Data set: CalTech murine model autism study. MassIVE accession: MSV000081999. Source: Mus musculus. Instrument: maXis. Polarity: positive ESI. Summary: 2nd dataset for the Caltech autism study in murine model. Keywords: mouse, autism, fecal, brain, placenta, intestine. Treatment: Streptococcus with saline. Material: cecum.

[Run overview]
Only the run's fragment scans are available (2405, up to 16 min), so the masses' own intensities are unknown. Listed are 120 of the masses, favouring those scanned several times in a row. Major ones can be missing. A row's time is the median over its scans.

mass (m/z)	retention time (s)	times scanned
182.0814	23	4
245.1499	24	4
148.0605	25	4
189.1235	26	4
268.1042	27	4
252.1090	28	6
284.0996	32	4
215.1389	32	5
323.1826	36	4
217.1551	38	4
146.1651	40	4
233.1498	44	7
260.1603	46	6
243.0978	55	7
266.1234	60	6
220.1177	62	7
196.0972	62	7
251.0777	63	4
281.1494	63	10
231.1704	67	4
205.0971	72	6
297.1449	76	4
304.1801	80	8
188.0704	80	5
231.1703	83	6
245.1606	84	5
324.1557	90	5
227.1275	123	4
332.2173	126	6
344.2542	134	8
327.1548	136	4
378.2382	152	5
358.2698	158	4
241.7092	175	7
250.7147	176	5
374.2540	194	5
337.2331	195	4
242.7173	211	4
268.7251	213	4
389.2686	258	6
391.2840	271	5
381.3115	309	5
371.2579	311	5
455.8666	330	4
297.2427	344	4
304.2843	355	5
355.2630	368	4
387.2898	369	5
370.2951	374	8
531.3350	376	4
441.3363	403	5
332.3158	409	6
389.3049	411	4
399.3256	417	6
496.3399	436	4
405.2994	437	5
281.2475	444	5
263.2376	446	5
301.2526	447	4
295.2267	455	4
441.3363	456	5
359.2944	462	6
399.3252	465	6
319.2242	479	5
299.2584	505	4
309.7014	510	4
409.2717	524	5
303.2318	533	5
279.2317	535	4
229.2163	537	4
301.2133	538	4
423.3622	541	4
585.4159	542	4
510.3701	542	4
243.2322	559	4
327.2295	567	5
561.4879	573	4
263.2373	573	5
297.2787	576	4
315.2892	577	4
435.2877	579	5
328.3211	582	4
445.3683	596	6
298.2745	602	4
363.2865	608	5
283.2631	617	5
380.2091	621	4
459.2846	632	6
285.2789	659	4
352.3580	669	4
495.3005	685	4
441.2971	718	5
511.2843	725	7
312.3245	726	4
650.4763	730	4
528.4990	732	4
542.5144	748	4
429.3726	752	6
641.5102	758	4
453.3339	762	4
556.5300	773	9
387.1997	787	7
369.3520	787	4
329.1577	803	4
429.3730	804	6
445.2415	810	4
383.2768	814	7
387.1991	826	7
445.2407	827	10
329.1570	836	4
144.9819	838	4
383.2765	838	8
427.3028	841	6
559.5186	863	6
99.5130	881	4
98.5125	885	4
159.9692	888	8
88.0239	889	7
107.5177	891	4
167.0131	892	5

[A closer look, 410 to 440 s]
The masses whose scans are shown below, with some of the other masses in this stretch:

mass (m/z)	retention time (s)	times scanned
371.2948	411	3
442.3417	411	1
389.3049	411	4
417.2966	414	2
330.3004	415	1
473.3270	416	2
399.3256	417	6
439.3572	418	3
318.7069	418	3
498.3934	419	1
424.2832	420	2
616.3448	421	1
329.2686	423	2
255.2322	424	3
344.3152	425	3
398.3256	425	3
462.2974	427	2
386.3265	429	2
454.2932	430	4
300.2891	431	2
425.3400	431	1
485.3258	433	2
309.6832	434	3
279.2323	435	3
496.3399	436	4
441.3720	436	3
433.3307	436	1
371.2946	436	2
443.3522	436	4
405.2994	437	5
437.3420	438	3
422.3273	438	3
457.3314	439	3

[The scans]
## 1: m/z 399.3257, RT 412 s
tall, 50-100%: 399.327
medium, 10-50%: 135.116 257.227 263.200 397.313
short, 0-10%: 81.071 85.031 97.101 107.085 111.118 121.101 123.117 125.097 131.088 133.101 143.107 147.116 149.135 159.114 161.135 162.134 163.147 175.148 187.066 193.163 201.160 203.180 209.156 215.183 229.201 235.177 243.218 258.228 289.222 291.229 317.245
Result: Ion formula C27H43O2+; adduct and structure open.

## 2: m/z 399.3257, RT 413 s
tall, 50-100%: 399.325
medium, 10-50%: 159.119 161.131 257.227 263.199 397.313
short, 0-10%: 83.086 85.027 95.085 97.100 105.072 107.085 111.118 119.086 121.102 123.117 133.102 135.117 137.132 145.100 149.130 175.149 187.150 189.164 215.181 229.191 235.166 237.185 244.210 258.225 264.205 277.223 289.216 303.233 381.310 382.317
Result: Ion formula C27H43O2+; adduct and structure open.

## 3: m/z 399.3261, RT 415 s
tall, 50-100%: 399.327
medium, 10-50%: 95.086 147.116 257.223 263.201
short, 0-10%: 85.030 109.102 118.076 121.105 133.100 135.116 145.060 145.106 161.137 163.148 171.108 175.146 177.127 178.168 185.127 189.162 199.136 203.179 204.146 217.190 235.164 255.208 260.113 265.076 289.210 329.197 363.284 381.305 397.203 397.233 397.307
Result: Tentative composition C27H43O2+.

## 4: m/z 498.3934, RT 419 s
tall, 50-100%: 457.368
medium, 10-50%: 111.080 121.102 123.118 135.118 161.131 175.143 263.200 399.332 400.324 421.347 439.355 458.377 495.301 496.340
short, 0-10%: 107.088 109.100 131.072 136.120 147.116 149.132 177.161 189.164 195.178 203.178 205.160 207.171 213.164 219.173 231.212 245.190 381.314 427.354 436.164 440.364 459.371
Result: Tentative composition C32H52NO3+. Confidence 0.83.
Chance of each structure for C32H51NO3 [M+H]+:
C=C(C)C1CCC2(C=NO)CCC3(C)C(CCC4C5(C)CCC(OC(C)=O)C(C)(C)C5CCC43C)C12, p=0.15
C=C(C)C1CCC2(C(=O)N(C)OC)CCC3(C)C(CCC4C5(C)CCC(=O)C(C)(C)C5CCC43C)C12, p=0.07
other, p=0.78
Assigned peaks:
111.080 C7H11O+
121.102 C9H13+
135.118 C10H15+
149.132 C11H17+
189.164 C14H21+
205.160 C14H21O+
213.164 C16H21+
231.212 C17H27+
245.190 C17H25O+
263.200 C17H27O2+
381.314 C27H41O+
421.347 C30H45O+
457.368 C30H49O3+
458.377 C30H50O3+•

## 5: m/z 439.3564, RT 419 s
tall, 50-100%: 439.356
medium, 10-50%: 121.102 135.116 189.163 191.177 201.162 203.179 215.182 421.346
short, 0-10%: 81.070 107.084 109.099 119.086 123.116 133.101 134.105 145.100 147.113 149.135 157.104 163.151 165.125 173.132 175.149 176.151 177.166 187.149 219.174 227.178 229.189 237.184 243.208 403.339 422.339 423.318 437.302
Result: Ion formula C30H47O2+; adduct and structure open.

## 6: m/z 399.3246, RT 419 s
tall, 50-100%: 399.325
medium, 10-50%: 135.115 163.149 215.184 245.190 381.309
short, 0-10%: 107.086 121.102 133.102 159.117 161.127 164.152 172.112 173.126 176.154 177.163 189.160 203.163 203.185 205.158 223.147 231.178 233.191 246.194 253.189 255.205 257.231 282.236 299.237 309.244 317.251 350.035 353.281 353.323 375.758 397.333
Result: Tentative composition C27H43O2+.

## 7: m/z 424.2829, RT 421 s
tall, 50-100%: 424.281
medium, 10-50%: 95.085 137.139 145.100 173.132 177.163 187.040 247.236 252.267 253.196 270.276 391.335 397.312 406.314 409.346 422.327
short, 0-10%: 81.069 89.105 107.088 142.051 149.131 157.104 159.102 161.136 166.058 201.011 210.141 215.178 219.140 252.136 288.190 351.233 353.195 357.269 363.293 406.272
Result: Tentative composition C20H43NO6P+. This scan alone may not settle the call.

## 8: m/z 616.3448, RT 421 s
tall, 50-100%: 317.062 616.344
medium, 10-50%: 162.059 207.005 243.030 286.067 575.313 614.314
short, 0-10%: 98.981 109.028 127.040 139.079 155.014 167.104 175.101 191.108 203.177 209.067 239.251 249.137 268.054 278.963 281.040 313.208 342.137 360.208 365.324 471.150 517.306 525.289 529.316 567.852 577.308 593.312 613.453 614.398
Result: Likely formula C27H54NO12P ([M+H]+, ion C27H55NO12P+). Confidence 0.76. Likely class: Glycerophospholipids. This scan alone may not settle the call.
Chance of each structure for C27H54NO12P [M+H]+:
CCCCCCCCCCCCCCCC(=O)OCC(O)COP(=O)(O)OCCNCC1(O)OCC(O)C(O)C1O, p=0.28
CCCCCCCCCCCCCCCC(=O)OC(CO)COP(=O)(O)OCCNCC1(O)OCC(O)C(O)C1O, p=0.09
other, p=0.63
Assigned peaks:
109.028 C6H5O2+
127.040 C6H7O3+
207.005 C6H8O6P+
243.030 C13H7O5+
249.137 C14H19NO3+•
317.062 C9H18O10P+
529.316 C24H50O10P+
616.344 precursor

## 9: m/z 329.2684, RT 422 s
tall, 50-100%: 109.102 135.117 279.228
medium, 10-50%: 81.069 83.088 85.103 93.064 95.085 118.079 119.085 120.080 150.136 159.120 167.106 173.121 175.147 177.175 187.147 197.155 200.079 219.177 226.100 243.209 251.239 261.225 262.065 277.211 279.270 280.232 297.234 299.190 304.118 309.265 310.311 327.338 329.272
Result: Low-mass fragments fit 120.080 C8H10N+, 119.085 C9H11+, 109.102 C8H13+, 95.085 C7H11+. No confident formula. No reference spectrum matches.

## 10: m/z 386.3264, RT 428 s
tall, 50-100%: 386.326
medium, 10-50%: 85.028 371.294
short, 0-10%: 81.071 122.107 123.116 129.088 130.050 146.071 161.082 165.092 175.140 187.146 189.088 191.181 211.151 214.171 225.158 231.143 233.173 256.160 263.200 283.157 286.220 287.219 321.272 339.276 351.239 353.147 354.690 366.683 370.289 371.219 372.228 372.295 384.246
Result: Tentative composition C22H44NO4+.

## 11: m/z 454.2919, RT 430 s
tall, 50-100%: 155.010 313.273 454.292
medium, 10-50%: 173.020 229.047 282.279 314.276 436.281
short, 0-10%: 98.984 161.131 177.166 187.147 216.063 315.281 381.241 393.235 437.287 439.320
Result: Level 3: LPE 16:0 | C21H44NO7P | [M+H]+.
Assigned peaks:
98.984 H4O4P+
155.010 C3H8O5P+
216.063 C5H15NO6P+
229.047 C6H14O7P+
282.279 C18H36NO+
313.273 C19H37O3+
381.241 C18H38O6P+
436.281 C21H43NO6P+
454.292 precursor

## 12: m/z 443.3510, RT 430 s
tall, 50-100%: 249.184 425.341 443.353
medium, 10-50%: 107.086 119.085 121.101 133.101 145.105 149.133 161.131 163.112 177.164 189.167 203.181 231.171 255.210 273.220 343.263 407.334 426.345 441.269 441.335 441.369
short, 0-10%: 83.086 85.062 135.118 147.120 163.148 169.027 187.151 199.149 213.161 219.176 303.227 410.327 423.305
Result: Ion formula C29H47O3+; adduct and structure open. Confidence 1.00.
Assigned peaks:
83.086 C6H11+
107.086 C8H11+
119.085 C9H11+
121.101 C9H13+
133.101 C10H13+
149.133 C11H17+
163.112 C11H15O+
163.148 C12H19+
177.164 C13H21+
199.149 C15H19+
203.181 C15H23+
249.184 C16H25O2+
343.263 C23H35O2+
425.341 C29H45O2+
443.353 precursor

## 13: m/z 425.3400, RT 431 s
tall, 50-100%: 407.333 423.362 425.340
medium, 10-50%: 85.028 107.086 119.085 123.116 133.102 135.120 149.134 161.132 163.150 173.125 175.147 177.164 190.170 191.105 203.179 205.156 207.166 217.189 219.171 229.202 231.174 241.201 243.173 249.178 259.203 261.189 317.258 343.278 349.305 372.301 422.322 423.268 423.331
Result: Tentative composition C29H45O2+. This scan alone may not settle the call.

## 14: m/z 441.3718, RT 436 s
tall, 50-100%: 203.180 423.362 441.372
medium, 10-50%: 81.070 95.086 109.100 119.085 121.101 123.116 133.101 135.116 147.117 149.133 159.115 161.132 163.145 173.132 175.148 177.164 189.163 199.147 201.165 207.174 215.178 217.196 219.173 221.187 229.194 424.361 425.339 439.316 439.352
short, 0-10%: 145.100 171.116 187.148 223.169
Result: Ion formula C30H49O2+; adduct and structure open. Confidence 1.00. Likely class: Prenol lipids.
Assigned peaks:
81.070 C6H9+
95.086 C7H11+
109.100 C8H13+
119.085 C9H11+
121.101 C9H13+
123.116 C9H15+
133.101 C10H13+
135.116 C10H15+
147.117 C11H15+
149.133 C11H17+
161.132 C12H17+
175.148 C13H19+
177.164 C13H21+
187.148 C14H19+
199.147 C15H19+
203.180 C15H23+
207.174 C14H23O+
217.196 C16H25+
223.169 C14H23O2+
423.362 C30H47O+
441.372 precursor

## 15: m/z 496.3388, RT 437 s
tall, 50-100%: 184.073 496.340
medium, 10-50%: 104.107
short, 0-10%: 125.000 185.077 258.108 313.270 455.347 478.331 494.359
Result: Lipid: LPC 16:0 (C24H50NO7P, [M+H]+). The spectrum gives chain length, not branching or attachment site.
Assigned peaks:
104.107 C5H14NO+
125.000 C2H6O4P+
184.073 C5H15NO4P+
478.331 C24H49NO6P+
496.340 precursor

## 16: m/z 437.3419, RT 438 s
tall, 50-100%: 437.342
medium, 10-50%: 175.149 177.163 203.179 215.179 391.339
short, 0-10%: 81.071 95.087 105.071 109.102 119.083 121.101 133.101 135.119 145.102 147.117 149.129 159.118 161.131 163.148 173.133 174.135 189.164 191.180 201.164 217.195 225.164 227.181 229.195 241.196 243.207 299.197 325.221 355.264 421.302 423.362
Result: Ion formula C30H45O2+; adduct and structure open. Confidence 1.00. Likely class: Prenol lipids.
Assigned peaks:
81.071 C6H9+
109.102 C8H13+
121.101 C9H13+
133.101 C10H13+
145.102 C11H13+
147.117 C11H15+
159.118 C12H15+
163.148 C12H19+
173.133 C13H17+
175.149 C13H19+
189.164 C14H21+
191.180 C14H23+
201.164 C15H21+
203.179 C15H23+
215.179 C16H23+
217.195 C16H25+
225.164 C17H21+
229.195 C17H25+
241.196 C18H25+
355.264 C24H35O2+
437.342 precursor

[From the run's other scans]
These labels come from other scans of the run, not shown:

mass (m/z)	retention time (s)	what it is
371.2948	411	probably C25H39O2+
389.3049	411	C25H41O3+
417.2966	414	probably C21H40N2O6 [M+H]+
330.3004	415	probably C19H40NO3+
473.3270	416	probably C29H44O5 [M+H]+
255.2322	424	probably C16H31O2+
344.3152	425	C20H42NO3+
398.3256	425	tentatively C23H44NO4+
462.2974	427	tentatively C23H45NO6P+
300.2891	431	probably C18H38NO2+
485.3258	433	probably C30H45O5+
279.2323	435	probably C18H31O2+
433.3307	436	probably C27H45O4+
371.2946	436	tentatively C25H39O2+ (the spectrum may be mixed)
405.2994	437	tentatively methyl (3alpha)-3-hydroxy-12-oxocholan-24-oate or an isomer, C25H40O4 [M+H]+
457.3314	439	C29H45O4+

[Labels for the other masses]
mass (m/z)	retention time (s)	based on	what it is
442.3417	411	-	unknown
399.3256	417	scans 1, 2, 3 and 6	probably C27H43O2+
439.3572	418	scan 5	probably C30H47O2+
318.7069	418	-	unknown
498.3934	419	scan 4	tentatively C32H52NO3+
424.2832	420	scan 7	tentatively C20H43NO6P+
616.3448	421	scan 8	probably C27H54NO12P [M+H]+
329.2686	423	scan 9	unknown
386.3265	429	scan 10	tentatively C22H44NO4+
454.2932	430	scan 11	LPE 16:0, C21H44NO7P [M+H]+
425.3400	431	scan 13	tentatively C29H45O2+
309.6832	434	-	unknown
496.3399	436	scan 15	LPC 16:0, C24H50NO7P [M+H]+
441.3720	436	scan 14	C30H49O2+
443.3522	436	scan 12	C29H47O3+
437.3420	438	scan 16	C30H45O2+
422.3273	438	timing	probably [M+NH4]+ of the molecule that gives 405.2994 (C25H40O4)

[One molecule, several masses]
- At 437 s, 2 masses probably come from one molecule, tentatively methyl (3alpha)-3-hydroxy-12-oxocholan-24-oate or an isomer (C25H40O4): 405.2994 [M+H]+ and 422.3273 [M+NH4]+.